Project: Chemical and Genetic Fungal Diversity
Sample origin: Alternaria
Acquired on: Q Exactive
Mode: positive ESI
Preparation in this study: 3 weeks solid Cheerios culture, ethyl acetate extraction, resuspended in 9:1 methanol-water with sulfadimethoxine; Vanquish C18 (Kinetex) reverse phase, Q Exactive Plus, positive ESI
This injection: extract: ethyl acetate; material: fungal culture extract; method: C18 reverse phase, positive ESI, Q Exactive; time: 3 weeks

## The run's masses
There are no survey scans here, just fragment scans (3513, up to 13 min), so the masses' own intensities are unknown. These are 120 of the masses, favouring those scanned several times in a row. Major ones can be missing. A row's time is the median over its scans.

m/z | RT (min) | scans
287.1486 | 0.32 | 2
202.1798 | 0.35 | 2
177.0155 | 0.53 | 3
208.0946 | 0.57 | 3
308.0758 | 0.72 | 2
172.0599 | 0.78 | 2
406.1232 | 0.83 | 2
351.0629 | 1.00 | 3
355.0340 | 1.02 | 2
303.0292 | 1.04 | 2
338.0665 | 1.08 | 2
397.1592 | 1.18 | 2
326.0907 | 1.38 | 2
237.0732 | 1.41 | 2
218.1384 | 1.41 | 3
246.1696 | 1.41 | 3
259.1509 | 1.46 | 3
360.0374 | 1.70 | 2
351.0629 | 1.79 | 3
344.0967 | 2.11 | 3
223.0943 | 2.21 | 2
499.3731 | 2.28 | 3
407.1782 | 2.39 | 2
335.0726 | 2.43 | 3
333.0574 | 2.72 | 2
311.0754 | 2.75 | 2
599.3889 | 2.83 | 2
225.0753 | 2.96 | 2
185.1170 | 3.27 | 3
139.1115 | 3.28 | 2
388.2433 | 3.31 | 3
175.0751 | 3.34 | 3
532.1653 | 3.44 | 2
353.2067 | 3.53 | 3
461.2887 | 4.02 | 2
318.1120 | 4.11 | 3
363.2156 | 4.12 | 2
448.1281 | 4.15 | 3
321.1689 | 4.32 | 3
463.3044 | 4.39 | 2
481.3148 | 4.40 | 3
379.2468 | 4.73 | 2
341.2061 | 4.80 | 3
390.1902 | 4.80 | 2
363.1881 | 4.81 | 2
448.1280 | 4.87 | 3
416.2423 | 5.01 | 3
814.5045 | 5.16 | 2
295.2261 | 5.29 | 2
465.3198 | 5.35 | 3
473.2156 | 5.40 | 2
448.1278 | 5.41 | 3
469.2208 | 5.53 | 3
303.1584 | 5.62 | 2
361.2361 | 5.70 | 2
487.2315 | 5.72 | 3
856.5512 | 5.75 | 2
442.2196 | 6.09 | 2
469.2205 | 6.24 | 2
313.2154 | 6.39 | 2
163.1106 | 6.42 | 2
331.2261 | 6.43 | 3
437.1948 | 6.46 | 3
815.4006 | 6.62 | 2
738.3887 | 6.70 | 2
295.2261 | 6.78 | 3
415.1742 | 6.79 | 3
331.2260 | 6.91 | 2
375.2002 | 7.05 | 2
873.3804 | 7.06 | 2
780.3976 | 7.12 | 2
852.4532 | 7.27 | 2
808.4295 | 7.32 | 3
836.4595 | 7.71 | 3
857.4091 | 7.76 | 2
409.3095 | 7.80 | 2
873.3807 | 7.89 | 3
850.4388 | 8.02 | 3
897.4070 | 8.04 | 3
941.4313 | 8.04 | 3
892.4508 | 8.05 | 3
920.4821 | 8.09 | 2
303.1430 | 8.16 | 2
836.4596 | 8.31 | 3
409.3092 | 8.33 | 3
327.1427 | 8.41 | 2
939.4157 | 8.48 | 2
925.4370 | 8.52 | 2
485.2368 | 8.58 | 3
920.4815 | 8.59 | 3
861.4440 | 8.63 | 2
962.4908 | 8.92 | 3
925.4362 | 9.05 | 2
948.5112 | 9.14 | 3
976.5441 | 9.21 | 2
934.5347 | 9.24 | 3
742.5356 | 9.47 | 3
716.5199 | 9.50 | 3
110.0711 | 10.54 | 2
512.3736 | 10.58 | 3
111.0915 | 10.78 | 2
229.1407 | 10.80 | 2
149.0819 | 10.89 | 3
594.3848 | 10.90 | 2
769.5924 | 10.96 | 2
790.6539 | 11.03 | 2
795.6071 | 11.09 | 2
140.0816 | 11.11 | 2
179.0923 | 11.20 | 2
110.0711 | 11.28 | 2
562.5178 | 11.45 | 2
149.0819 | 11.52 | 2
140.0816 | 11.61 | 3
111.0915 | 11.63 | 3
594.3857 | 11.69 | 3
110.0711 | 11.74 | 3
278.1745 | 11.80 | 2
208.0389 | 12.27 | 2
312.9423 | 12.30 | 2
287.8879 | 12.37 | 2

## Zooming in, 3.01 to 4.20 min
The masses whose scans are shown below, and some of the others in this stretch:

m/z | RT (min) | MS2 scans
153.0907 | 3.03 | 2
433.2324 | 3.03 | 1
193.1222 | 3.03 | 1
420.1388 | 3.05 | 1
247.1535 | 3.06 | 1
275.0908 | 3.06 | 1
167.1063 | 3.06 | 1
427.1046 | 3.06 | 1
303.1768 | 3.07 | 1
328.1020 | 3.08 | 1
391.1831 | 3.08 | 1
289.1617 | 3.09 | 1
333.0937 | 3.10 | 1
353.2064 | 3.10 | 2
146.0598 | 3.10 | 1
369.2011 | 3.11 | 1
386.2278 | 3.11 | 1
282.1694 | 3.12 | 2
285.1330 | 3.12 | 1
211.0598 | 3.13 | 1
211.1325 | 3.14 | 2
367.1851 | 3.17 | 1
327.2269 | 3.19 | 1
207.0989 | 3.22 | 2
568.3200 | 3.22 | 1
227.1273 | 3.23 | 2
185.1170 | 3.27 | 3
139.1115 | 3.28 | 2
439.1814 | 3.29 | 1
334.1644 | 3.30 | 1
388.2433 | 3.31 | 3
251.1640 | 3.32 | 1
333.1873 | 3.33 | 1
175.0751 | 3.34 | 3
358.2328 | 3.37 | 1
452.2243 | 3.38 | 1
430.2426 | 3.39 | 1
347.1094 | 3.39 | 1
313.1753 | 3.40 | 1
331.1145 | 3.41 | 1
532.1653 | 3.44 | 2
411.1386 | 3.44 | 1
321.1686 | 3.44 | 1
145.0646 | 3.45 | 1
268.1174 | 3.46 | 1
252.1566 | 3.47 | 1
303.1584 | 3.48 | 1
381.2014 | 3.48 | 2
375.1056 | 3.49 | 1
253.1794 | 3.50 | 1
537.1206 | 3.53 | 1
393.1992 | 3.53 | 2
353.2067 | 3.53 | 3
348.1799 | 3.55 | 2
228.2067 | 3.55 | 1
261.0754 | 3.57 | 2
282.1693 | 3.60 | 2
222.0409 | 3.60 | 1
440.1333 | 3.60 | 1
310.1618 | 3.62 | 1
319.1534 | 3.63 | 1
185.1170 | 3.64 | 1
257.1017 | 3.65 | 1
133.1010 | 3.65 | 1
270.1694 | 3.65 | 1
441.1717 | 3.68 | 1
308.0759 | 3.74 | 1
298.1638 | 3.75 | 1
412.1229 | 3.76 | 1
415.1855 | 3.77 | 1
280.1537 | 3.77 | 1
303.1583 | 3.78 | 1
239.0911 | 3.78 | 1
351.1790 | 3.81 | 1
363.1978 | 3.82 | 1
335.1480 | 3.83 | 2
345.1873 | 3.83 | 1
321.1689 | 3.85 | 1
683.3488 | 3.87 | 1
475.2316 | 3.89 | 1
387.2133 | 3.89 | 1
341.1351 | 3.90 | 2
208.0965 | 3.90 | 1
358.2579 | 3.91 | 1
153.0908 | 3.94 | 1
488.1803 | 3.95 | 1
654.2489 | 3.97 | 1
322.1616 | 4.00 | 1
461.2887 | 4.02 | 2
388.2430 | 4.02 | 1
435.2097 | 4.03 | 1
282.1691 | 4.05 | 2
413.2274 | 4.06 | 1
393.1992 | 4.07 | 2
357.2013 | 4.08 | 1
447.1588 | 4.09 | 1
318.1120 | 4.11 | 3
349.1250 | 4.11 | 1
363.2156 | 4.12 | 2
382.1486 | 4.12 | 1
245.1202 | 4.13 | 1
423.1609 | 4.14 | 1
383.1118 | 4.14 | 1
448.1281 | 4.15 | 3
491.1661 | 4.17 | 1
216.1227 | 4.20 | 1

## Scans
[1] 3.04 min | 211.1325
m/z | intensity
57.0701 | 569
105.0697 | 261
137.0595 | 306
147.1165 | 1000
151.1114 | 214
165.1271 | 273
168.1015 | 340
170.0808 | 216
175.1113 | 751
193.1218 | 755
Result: Ion formula C12H19O3+; adduct and structure open. May be an in-source fragment. (p = 1.00).
Peaks:
  193.1218 C12H17O2+ (H2O lost)
  175.1113 C12H15O+ (2 H2O lost)
  165.1271 C11H17O+ (CH2O2 lost)
  151.1114 C10H15O+ (C2H4O2 lost)
  147.1165 C11H15+ (CH2O2 + H2O lost)
  137.0595 C8H9O2+ (C4H10O lost)
  105.0697 C8H9+
  57.0701 C4H9+

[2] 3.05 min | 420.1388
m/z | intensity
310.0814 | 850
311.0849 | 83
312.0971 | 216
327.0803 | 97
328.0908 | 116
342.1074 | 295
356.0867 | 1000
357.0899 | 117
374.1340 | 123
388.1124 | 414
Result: Precursor loses CH4O to 388.1124, CH2O2 to 374.1340.

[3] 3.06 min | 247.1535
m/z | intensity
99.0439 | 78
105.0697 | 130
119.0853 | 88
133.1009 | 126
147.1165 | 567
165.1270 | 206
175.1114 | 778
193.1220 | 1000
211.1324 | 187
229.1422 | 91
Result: Ion C12H23O5+, likely [M+H]+ of C12H22O5; structure open. (p = 0.92).
Peaks:
  229.1422 C12H21O4+ (H2O lost)
  211.1324 C12H19O3+ (2 H2O lost)
  193.1220 C12H17O2+ (3 H2O lost)
  175.1114 C12H15O+
  165.1270 C11H17O+
  147.1165 C11H15+
  133.1009 C10H13+
  119.0853 C9H11+
  105.0697 C8H9+
  99.0439 C5H7O2+

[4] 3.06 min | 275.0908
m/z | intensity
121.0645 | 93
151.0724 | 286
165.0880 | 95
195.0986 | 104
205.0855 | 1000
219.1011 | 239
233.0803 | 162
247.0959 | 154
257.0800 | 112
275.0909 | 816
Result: Ion C15H15O5+, likely [M+H]+ of C15H14O5; structure open. (p = 0.85).
Peaks:
  275.0909 precursor
  257.0800 C15H13O4+ (H2O lost)
  247.0959 C14H15O4+ (CO lost)
  233.0803 C13H13O4+ (C2H2O lost)
  219.1011 C13H15O3+ (C2O2 lost)
  205.0855 C12H13O3+ (C3H2O2 lost)
  121.0645 C8H9O+

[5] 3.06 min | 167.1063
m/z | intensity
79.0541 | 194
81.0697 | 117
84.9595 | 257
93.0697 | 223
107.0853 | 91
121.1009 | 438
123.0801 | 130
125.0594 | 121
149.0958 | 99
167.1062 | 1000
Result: Ion formula C10H15O2+; adduct and structure open. (p = 1.00).
Peaks:
  167.1062 precursor
  149.0958 C10H13O+ (H2O lost)
  125.0594 C7H9O2+ (C3H6 lost)
  123.0801 C8H11O+ (C2H4O lost)
  121.1009 C9H13+ (CH2O2 lost)
  107.0853 C8H11+ (C2H4O2 lost)
  93.0697 C7H9+ (C3H6O2 lost)
  81.0697 C6H9+ (C4H6O2 lost)
  79.0541 C6H7+ (C4H8O2 lost)

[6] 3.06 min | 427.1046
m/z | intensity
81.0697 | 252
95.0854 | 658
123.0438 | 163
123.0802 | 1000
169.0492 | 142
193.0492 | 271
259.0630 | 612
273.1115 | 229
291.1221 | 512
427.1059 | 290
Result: Ion C19H23O9S+, likely [M+H]+ of C19H22O9S; structure open. (p = 0.99).
Structure candidates for C19H22O9S [M+H]+, most likely first:
  CC1CCCC(S(=O)CC(=O)C(=O)O)CC(=O)c2c(O)cc(O)cc2CC(=O)O1 (in silico), p=7%
  Cyclosulfoxicurvularin, CC1CCCC2C(C(=O)c3c(O)cc(O)cc3CC(=O)O1)C(O)(C(=O)O)C[S+]2[O-], p=5%
  other, p=88%
Peaks:
  427.1059 precursor
  291.1221 C16H19O5+
  273.1115 C16H17O4+
  259.0630 C11H15O5S+
  193.0492 C10H9O4+
  169.0492 C8H9O4+
  123.0802 C8H11O+
  123.0438 C7H7O2+
  95.0854 C7H11+
  81.0697 C6H9+

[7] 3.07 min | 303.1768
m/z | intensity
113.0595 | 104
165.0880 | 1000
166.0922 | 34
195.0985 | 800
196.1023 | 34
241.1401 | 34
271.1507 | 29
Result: Ion formula C11H23N6O4+; adduct and structure open. (p = 0.90).
Peaks:
  165.0880 C6H9N6+
  113.0595 C6H9O2+

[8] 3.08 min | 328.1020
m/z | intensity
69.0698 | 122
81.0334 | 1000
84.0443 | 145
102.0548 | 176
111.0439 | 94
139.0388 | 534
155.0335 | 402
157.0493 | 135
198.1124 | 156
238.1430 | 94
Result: Ion formula C14H18NO8+; adduct and structure open. (p = 0.99).
Peaks:
  198.1124 C10H16NO3+
  157.0493 C7H9O4+
  155.0335 C7H7O4+
  139.0388 C7H7O3+
  111.0439 C6H7O2+
  81.0334 C5H5O+
  69.0698 C5H9+

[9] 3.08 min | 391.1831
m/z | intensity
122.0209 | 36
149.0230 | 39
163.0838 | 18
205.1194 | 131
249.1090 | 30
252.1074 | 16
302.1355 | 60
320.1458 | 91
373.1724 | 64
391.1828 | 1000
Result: Ion C18H28N2NaO6+, likely [M+Na]+ of C18H28N2O6; structure open. (p = 0.93).
Peaks:
  391.1828 precursor
  373.1724 C18H26N2NaO5+ (H2O lost)
  320.1458 C15H23NNaO5+ (C3H5NO lost)
  302.1355 C15H21NNaO4+ (C3H7NO2 lost)
  249.1090 C12H18NaO4+
  205.1194 C11H18NaO2+
  163.0838 C7H12N2NaO+
  149.0230 C8H5O3+
  122.0209 C4H5NNaO2+

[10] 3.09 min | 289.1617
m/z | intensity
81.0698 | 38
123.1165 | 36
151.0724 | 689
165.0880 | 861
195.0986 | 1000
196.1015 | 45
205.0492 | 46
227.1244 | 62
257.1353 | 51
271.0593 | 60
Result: Ion C10H21N6O4+, likely [M+H]+ of C10H20N6O4; structure open. (p = 0.94).
Structure candidates for C10H20N6O4 [M+H]+, most likely first:
  COCN(CO)c1nc(N)nc(N(COC)COC)n1, p=50%
  COCNc1nc(NCOC)nc(N(CO)COC)n1, p=13%
  other, p=37%
Peaks:
  257.1353 C9H17N6O3+ (CH4O lost)
  227.1244 C8H15N6O2+ (C2H6O2 lost)
  195.0986 C7H11N6O+

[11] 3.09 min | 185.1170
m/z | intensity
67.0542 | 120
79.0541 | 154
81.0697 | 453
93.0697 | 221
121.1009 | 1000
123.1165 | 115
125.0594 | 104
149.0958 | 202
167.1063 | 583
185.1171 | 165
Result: Ion formula C10H17O3+; adduct and structure open. (p = 1.00).
Peaks:
  185.1171 precursor
  167.1063 C10H15O2+ (H2O lost)
  149.0958 C10H13O+ (2 H2O lost)
  125.0594 C7H9O2+ (C3H8O lost)
  123.1165 C9H15+ (CH2O3 lost)
  121.1009 C9H13+ (CH2O2 + H2O lost)
  93.0697 C7H9+ (C3H8O3 lost)
  81.0697 C6H9+
  79.0541 C6H7+
  67.0542 C5H7+

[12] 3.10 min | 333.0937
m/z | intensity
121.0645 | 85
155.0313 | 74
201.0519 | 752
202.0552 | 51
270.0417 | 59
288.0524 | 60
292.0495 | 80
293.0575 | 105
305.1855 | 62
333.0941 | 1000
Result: Ion C15H18NaO7+, likely [M+Na]+ of C15H18O7; structure open. (p = 0.91).
Peaks:
  333.0941 precursor
  201.0519 C10H10NaO3+
  155.0313 C5H8NaO4+
  121.0645 C8H9O+

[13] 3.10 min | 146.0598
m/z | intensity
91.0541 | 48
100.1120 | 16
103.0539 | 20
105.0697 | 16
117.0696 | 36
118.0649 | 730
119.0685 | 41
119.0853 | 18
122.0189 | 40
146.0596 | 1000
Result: Ion formula C9H8NO+; adduct and structure open. (p = 1.00).
Peaks:
  146.0596 precursor
  118.0649 C8H8N+ (CO lost)
  91.0541 C7H7+ (C2HNO lost)

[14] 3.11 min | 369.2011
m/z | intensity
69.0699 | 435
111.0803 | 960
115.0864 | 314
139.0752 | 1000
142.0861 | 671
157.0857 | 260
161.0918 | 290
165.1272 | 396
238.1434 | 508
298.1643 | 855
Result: Elutes with scan 9, and together they fit one molecule, C18H28N2O6, as [M+Na]+ there and [M+H]+ here. That would make the ion C18H29N2O6+.
Peaks:
  298.1643 C15H24NO5+ (C3H5NO lost)
  238.1434 C13H20NO3+
  165.1272 C11H17O+
  161.0918 C6H13N2O3+
  157.0857 C8H13O3+
  142.0861 C7H12NO2+
  139.0752 C8H11O2+
  115.0864 C5H11N2O+
  111.0803 C7H11O+
  69.0699 C5H9+

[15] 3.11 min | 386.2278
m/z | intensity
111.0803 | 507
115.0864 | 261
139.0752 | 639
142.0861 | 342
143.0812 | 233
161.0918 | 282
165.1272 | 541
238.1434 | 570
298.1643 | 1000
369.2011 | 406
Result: Elutes with scan 9, and the two masses fit one molecule, C18H28N2O6, as [M+Na]+ there and [M+NH4]+ here. That would make the ion C18H32N3O6+.
Peaks:
  369.2011 C18H29N2O6+ (NH3 lost)
  298.1643 C15H24NO5+ (C3H8N2O lost)
  238.1434 C13H20NO3+
  165.1272 C11H17O+
  161.0918 C6H13N2O3+
  143.0812 C6H11N2O2+
  142.0861 C7H12NO2+
  139.0752 C8H11O2+
  115.0864 C5H11N2O+
  111.0803 C7H11O+

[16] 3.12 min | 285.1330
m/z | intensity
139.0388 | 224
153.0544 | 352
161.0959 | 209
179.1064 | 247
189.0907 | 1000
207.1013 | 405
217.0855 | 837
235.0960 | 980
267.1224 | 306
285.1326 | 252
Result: Ion C14H21O6+, likely [M+H]+ of C14H20O6; structure open. (p = 0.97).
Peaks:
  285.1326 precursor
  267.1224 C14H19O5+ (H2O lost)
  235.0960 C13H15O4+
  217.0855 C13H13O3+
  207.1013 C12H15O3+ (C2H6O3 lost)
  189.0907 C12H13O2+
  179.1064 C11H15O2+
  161.0959 C11H13O+
  153.0544 C8H9O3+
  139.0388 C7H7O3+

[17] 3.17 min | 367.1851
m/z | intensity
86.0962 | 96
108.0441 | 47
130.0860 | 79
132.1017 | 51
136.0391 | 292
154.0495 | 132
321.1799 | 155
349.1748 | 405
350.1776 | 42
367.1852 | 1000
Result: Ion C18H27N2O6+, likely [M+H]+ of C18H26N2O6; structure open. (p = 0.97).
Peaks:
  367.1852 precursor
  349.1748 C18H25N2O5+ (H2O lost)
  321.1799 C17H25N2O4+ (CH2O2 lost)
  154.0495 C7H8NO3+
  136.0391 C7H6NO2+
  132.1017 C6H14NO2+
  130.0860 C6H12NO2+
  108.0441 C6H6NO+
  86.0962 C5H12N+

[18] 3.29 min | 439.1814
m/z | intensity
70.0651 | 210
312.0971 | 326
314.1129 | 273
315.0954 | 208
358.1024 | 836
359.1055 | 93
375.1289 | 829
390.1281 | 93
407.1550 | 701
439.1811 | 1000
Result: Tentative formulas, best first: C19H27N4O8+, score 0.72. Top candidate: [M+H]+ of C19H26N4O8. Assuming C19H27N4O8+: assigned ions: 407.1550 C18H23N4O7+, 390.1281 C18H20N3O7+, 375.1289 C17H19N4O6+, 358.1024 C17H16N3O6+, 314.1129 C16H16N3O4+, 312.0971 C16H14N3O4+, 70.0651 C4H8N+. Precursor loses CH4O to 407.1550.

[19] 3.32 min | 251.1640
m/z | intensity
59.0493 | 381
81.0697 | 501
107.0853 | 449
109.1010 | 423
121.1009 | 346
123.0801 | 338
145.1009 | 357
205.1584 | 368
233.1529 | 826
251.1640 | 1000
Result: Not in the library, but it fragments like 1-methyl-4-(6-methylhept-5-en-2-yl)-2,3-dioxabicyclo[2.2.2]oct-5-ene (CC(C)=CCCC(C)C12C=CC(C)(CC1)OO2) offset by +13.9793 = +O -H2. So [M+H]+ of C15H22O3. The formula is firmer than the structure.
Peaks:
  251.1640 precursor
  233.1529 C15H21O2+ (H2O lost)
  205.1584 C14H21O+ (CH2O2 lost)
  145.1009 C11H13+
  123.0801 C8H11O+
  121.1009 C9H13+
  109.1010 C8H13+
  107.0853 C8H11+
  81.0697 C6H9+
  59.0493 C3H7O+

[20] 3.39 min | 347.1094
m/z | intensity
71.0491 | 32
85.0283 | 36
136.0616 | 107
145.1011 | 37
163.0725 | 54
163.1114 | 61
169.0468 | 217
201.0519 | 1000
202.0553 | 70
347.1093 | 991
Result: Ion C16H20NaO7+, likely [M+Na]+ of C16H20O7; structure open. (p = 0.95).
Peaks:
  347.1093 precursor
  201.0519 C10H10NaO3+
  169.0468 C6H10NaO4+
  163.1114 C11H15O+
  163.0725 C8H12NaO2+

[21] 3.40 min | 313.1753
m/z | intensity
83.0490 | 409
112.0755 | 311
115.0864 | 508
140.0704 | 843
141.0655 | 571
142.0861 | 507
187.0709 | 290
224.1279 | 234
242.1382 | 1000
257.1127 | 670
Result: Tentative formulas, best first: C15H25N2O5+, score 0.64. Top candidate: [M+H]+ of C15H24N2O5. Assuming C15H25N2O5+: assigned product ions: 257.1127 C11H17N2O5+, 242.1382 C12H20NO4+, 224.1279 C12H18NO3+, 187.0709 C7H11N2O4+, 142.0861 C7H12NO2+, 141.0655 C6H9N2O2+, 140.0704 C7H10NO2+, 115.0864 C5H11N2O+, 112.0755 C6H10NO+, 83.0490 C5H7O+. Precursor loses C4H8 to 257.1127.

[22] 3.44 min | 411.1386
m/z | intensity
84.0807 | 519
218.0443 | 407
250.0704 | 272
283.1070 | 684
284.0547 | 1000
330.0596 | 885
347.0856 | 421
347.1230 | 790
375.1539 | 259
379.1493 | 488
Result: Ion C18H23N2O9+; neutral C18H22N2O9, RDBE 9; structure open.
Peaks:
  347.1230 C17H19N2O6+ (CH2O2 + H2O lost)
  347.0856 C16H15N2O7+
  330.0596 C16H12NO7+
  284.0547 C15H10NO5+
  283.1070 C16H15N2O3+
  250.0704 C12H12NO5+
  218.0443 C11H8NO4+
  84.0807 C5H10N+

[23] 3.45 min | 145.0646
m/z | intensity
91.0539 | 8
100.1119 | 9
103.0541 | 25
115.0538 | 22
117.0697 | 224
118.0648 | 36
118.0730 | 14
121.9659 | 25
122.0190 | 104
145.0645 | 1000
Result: Ion formula C10H9O+; adduct and structure open. (p = 1.00).
Peaks:
  145.0645 precursor
  117.0697 C9H9+ (CO lost)
  115.0538 C9H7+ (CH2O lost)
  103.0541 C8H7+ (C2H2O lost)

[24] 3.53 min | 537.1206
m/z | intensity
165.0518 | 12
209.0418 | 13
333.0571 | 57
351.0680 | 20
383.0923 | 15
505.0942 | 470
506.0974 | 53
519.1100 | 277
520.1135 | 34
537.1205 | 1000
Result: Ion C22H26NaO14+, likely [M+Na]+ of C22H26O14; structure open. (p = 0.95).
Peaks:
  537.1205 precursor
  519.1100 C22H24NaO13+ (H2O lost)
  505.0942 C21H22NaO13+ (CH4O lost)
  351.0680 C14H16NaO9+
  333.0571 C14H14NaO8+

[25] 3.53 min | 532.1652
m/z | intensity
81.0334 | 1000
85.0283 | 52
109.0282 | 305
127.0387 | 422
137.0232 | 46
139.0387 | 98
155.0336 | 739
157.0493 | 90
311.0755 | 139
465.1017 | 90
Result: Ion C22H30NO14+, likely [M+NH4]+ of C22H26O14; structure open. (p = 0.83).
Peaks:
  465.1017 C21H21O12+
  311.0755 C14H15O8+
  157.0493 C7H9O4+
  155.0336 C7H7O4+
  139.0387 C7H7O3+
  137.0232 C7H5O3+
  127.0387 C6H7O3+
  109.0282 C6H5O2+
  85.0283 C4H5O2+
  81.0334 C5H5O+

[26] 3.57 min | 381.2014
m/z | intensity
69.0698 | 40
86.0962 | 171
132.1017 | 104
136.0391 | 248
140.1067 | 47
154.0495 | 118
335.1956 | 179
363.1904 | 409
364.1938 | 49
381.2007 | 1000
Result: Best formula C19H28N2O6 as [M+H]+; not identified further.
Peaks:
  381.2007 precursor
  363.1904 C19H27N2O5+ (H2O lost)
  335.1956 C18H27N2O4+ (CH2O2 lost)
  154.0495 C7H8NO3+
  140.1067 C8H14NO+
  136.0391 C7H6NO2+
  132.1017 C6H14NO2+
  86.0962 C5H12N+
  69.0698 C5H9+

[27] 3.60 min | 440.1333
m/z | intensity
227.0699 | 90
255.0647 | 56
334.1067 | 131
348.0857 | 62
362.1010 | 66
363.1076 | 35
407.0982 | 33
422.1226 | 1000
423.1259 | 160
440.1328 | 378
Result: Best ion formula, uncertain: C23H22NO8+. (p = 0.65).
Peaks:
  440.1328 precursor
  422.1226 C23H20NO7+ (H2O lost)
  362.1010 C21H16NO5+ (C2H6O3 lost)
  348.0857 C20H14NO5+ (C3H8O3 lost)
  334.1067 C20H16NO4+
  255.0647 C15H11O4+
  227.0699 C14H11O3+

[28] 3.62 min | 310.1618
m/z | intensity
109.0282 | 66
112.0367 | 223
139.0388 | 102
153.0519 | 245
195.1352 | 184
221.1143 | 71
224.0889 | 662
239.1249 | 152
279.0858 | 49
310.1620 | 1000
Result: Ion C14H25NNaO5+, likely [M+Na]+ of C14H25NO5; structure open. (p = 0.96). Class: Carboxylic acids and derivatives.
Peaks:
  310.1620 precursor
  239.1249 C11H20NaO4+ (C3H5NO lost)
  224.0889 C9H15NNaO4+ (C5H10O lost)
  221.1143 C11H18NaO3+ (C3H7NO2 lost)
  195.1352 C10H20NaO2+
  153.0519 C6H10NaO3+
  139.0388 C7H7O3+
  112.0367 C3H7NNaO2+
  109.0282 C6H5O2+

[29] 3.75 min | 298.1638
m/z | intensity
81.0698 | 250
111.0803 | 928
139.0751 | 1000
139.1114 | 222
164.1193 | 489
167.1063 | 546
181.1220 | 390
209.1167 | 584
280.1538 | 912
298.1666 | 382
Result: Best ion formula, uncertain: C15H24NO5+. (p = 0.77).
Peaks:
  298.1666 precursor
  280.1538 C15H22NO4+ (H2O lost)
  209.1167 C12H17O3+ (C3H7NO2 lost)
  181.1220 C11H17O2+
  167.1063 C10H15O2+
  164.1193 C11H16O+•
  139.1114 C9H15O+
  139.0751 C8H11O2+
  111.0803 C7H11O+
  81.0698 C6H9+

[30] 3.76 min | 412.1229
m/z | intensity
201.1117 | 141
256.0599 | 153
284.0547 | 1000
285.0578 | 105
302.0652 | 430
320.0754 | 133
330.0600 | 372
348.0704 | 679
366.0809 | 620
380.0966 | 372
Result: Precursor loses CH4O to 380.0966, C2H6O to 366.0809.

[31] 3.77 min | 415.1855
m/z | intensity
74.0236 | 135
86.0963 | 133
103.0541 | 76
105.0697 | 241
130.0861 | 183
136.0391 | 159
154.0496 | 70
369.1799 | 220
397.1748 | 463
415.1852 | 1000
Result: Ion C22H27N2O6+, likely [M+H]+ of C22H26N2O6; structure open. (p = 0.99).
Peaks:
  415.1852 precursor
  397.1748 C22H25N2O5+ (H2O lost)
  369.1799 C21H25N2O4+ (CH2O2 lost)
  154.0496 C7H8NO3+
  136.0391 C7H6NO2+
  130.0861 C6H12NO2+
  105.0697 C8H9+
  103.0541 C8H7+
  86.0963 C5H12N+
  74.0236 C2H4NO2+

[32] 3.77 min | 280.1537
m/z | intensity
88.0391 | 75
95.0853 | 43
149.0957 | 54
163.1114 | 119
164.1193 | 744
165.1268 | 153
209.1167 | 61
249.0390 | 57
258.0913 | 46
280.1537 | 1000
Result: Ion formula C15H22NO4+; adduct and structure open. (p = 0.98).
Peaks:
  280.1537 precursor
  209.1167 C12H17O3+ (C3H5NO lost)
  165.1268 C11H17O+
  164.1193 C11H16O+•
  163.1114 C11H15O+
  149.0957 C10H13O+
  95.0853 C7H11+
  88.0391 C3H6NO2+

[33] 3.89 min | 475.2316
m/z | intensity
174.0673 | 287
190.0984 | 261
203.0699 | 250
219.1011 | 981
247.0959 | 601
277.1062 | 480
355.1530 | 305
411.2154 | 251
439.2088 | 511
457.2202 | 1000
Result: Ion formula C26H35O8+; adduct and structure open. (p = 0.98).
Peaks:
  457.2202 C26H33O7+ (H2O lost)
  411.2154 C25H31O5+ (CH2O2 + H2O lost)
  355.1530 C21H23O5+
  277.1062 C15H17O5+
  247.0959 C14H15O4+
  219.1011 C13H15O3+
  203.0699 C12H11O3+
  190.0984 C12H14O2+•
  174.0673 C11H10O2+•

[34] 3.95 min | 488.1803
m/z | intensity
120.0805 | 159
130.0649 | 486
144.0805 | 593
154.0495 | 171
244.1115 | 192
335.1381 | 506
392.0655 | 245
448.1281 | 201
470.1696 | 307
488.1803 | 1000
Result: Ion C27H26N3O6+, likely [M+H]+ of C27H25N3O6; structure open. (p = 0.98).
Peaks:
  488.1803 precursor
  470.1696 C27H24N3O5+ (H2O lost)
  335.1381 C20H19N2O3+
  244.1115 C18H14N+
  154.0495 C7H8NO3+
  144.0805 C10H10N+
  130.0649 C9H8N+
  120.0805 C8H10N+

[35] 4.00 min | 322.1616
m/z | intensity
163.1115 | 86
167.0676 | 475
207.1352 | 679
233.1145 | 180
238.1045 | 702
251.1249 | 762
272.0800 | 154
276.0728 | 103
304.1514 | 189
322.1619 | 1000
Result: Ion C15H25NNaO5+, likely [M+Na]+ of C15H25NO5; structure open. (p = 0.95).
Peaks:
  322.1619 precursor
  304.1514 C15H23NNaO4+ (H2O lost)
  251.1249 C12H20NaO4+ (C3H5NO lost)
  238.1045 C10H17NNaO4+ (C5H8O lost)
  233.1145 C12H18NaO3+ (C3H7NO2 lost)
  207.1352 C11H20NaO2+
  167.0676 C7H12NaO3+
  163.1115 C11H15O+

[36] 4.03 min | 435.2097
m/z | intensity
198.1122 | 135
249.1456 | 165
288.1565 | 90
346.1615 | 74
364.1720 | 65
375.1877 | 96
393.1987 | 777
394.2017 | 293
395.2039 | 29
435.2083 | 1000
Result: Ion C20H32N2NaO7+, likely [M+Na]+ of C20H32N2O7; structure open. This ion alone may not settle the call. (p = 0.72).
Peaks:
  435.2083 precursor
  393.1987 C18H30N2NaO6+ (C2H2O lost)
  375.1877 C18H28N2NaO5+ (C2H4O2 lost)
  364.1720 C17H27NNaO6+ (C3H5NO lost)
  346.1615 C17H25NNaO5+ (C3H7NO2 lost)
  288.1565 C15H23NNaO3+
  249.1456 C13H22NaO3+
  198.1122 C10H16NO3+

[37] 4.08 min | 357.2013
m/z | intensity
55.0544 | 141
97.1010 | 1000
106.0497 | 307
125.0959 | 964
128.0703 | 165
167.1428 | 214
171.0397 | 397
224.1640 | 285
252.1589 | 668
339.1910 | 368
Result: Ion C17H29N2O6+, likely [M+H]+ of C17H28N2O6; structure open. (p = 0.87).
Peaks:
  339.1910 C17H27N2O5+ (H2O lost)
  252.1589 C14H22NO3+
  224.1640 C13H22NO2+
  171.0397 C6H7N2O4+
  167.1428 C11H19O+
  128.0703 C6H10NO2+
  125.0959 C8H13O+
  106.0497 C3H8NO3+
  97.1010 C7H13+
  55.0544 C4H7+

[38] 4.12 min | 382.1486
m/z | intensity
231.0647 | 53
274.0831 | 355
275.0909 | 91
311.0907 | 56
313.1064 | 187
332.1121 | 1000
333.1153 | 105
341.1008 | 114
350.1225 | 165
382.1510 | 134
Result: Best ion formula, uncertain: C18H24NO8+. (p = 0.83).
Peaks:
  382.1510 precursor
  350.1225 C17H20NO7+ (CH4O lost)
  332.1121 C17H18NO6+
  311.0907 C18H15O5+
  275.0909 C15H15O5+
  274.0831 C15H14O5+•
  231.0647 C13H11O4+

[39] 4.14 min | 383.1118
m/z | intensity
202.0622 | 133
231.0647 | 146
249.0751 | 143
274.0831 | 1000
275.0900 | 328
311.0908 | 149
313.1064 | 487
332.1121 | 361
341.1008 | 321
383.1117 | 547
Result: Ion formula C21H19O7+; adduct and structure open. (p = 0.94).
Peaks:
  383.1117 precursor
  341.1008 C19H17O6+ (C2H2O lost)
  313.1064 C18H17O5+ (C3H2O2 lost)
  311.0908 C18H15O5+ (C3H4O2 lost)
  275.0900 C15H15O5+
  274.0831 C15H14O5+•
  249.0751 C13H13O5+
  231.0647 C13H11O4+
  202.0622 C12H10O3+•

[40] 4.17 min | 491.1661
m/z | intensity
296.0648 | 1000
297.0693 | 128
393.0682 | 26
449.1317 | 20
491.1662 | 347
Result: Ion formula C26H28NaO8+; adduct and structure open. This ion alone may not settle the call. (p = 0.92).
Peaks:
  491.1662 precursor
  296.0648 C15H13NaO5+•

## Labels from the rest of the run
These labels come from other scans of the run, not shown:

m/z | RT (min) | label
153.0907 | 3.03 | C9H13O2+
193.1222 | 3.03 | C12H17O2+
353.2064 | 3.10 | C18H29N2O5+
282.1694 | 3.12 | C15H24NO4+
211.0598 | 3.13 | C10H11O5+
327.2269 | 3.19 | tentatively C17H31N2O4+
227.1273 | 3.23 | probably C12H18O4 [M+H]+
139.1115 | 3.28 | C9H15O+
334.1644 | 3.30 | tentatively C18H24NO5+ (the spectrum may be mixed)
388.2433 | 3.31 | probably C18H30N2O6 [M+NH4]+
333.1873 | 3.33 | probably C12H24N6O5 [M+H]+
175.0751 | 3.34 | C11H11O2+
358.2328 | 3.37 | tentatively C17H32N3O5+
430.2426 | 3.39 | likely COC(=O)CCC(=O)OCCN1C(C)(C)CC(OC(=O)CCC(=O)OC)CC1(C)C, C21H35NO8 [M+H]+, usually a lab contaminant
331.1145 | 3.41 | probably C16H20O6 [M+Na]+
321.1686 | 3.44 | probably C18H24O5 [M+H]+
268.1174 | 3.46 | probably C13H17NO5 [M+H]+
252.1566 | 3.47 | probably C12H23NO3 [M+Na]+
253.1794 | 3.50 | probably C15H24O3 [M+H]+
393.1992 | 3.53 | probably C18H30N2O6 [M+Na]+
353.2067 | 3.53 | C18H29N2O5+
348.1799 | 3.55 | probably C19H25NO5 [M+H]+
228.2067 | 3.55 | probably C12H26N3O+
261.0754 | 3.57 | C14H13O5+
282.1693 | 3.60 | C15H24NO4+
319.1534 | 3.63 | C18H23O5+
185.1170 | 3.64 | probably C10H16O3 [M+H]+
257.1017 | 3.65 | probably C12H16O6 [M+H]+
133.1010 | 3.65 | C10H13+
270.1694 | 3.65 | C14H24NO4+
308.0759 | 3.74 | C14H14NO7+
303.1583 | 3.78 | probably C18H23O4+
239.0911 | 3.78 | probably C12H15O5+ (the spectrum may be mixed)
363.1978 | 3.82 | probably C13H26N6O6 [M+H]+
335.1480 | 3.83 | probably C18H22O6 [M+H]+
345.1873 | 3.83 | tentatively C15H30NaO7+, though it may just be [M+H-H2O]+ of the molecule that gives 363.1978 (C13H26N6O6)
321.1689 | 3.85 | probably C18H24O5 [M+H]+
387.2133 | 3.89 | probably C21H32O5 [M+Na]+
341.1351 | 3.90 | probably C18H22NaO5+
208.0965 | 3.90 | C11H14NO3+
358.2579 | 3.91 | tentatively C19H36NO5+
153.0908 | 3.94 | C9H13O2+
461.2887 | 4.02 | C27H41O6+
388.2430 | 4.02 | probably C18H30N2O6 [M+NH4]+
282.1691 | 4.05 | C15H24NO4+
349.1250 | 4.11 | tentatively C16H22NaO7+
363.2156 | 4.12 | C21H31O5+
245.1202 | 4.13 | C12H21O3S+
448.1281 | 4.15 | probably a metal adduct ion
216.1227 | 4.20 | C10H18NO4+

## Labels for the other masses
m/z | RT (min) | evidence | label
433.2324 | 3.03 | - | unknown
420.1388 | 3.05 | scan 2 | unknown
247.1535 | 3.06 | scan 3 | probably C12H22O5 [M+H]+
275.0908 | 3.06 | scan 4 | probably C15H14O5 [M+H]+
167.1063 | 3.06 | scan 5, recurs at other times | C10H15O2+ (perhaps background, or a peak's tail)
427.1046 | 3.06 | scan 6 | probably C19H22O9S [M+H]+
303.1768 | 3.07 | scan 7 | C11H23N6O4+
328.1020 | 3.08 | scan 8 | C14H18NO8+
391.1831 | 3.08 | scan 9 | probably C18H28N2O6 [M+Na]+
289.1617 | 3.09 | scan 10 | probably C10H20N6O4 [M+H]+
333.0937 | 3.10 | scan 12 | probably C15H18O7 [M+Na]+
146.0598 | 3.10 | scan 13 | C9H8NO+
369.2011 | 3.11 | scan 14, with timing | probably [M+H]+ of the molecule that gives 391.1831 (C18H28N2O6)
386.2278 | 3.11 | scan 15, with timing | probably [M+NH4]+ of the molecule that gives 391.1831 (C18H28N2O6)
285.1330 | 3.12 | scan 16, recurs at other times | probably C14H20O6 [M+H]+ (perhaps background, or a peak's tail)
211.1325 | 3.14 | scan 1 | C12H19O3+
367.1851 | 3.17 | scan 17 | probably C18H26N2O6 [M+H]+
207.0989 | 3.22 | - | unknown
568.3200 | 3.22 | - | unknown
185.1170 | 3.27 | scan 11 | C10H17O3+
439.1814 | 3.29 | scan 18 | unknown
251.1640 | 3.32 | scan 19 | probably C15H22O3 [M+H]+
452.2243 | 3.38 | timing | probably [M+Na]+ of the molecule that gives 430.2426 (C21H35NO8), usually a lab contaminant
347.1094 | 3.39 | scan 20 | probably C16H20O7 [M+Na]+
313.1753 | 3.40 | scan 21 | unknown
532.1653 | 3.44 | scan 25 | probably C22H26O14 [M+NH4]+
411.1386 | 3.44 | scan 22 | C18H23N2O9+
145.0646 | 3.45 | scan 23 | C10H9O+
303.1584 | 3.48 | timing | probably [M+H-H2O]+ of the molecule that gives 321.1686 (C18H24O5)
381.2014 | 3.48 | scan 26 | probably C19H28N2O6 [M+H]+
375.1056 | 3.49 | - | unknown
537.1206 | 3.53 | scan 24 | probably C22H26O14 [M+Na]+
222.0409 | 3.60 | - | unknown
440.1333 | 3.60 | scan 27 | tentatively C23H22NO8+
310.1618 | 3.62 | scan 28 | probably C14H25NO5 [M+Na]+
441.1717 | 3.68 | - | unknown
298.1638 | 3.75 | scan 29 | tentatively C15H24NO5+
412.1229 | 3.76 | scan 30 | unknown
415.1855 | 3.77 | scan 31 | probably C22H26N2O6 [M+H]+
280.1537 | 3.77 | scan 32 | C15H22NO4+
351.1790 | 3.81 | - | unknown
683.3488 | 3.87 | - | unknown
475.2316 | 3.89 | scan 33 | C26H35O8+
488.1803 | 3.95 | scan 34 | probably C27H25N3O6 [M+H]+
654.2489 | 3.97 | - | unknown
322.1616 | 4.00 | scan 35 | probably C15H25NO5 [M+Na]+
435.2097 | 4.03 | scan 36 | probably C20H32N2O7 [M+Na]+
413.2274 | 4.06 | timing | probably [M+H]+ of the molecule that gives 435.2097 (C20H32N2O7)
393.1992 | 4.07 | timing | probably [M+Na]+ of the molecule that gives 388.2430 (C18H30N2O6)
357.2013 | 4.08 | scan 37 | probably C17H28N2O6 [M+H]+
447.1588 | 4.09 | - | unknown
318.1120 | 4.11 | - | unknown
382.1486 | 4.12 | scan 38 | tentatively C18H24NO8+
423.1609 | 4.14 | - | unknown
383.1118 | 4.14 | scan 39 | C21H19O7+
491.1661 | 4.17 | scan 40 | probably C26H28NaO8+

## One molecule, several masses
- At 3.08 min, 3 masses probably come from one molecule, C18H28N2O6: 391.1831 [M+Na]+, 369.2011 [M+H]+ and 386.2278 [M+NH4]+.
- At 3.39 min, 2 masses probably come from one molecule, likely COC(=O)CCC(=O)OCCN1C(C)(C)CC(OC(=O)CCC(=O)OC)CC1(C)C (C21H35NO8), usually a lab contaminant: 430.2426 [M+H]+ and 452.2243 [M+Na]+.
- At 3.44 min, 2 masses probably come from one molecule, C18H24O5: 321.1686 [M+H]+ and 303.1584 [M+H-H2O]+.
- At 4.02 min, 2 masses probably come from one molecule, C18H30N2O6: 388.2430 [M+NH4]+ and 393.1992 [M+Na]+.
- At 4.03 min, 2 masses probably come from one molecule, C20H32N2O7: 435.2097 [M+Na]+ and 413.2274 [M+H]+.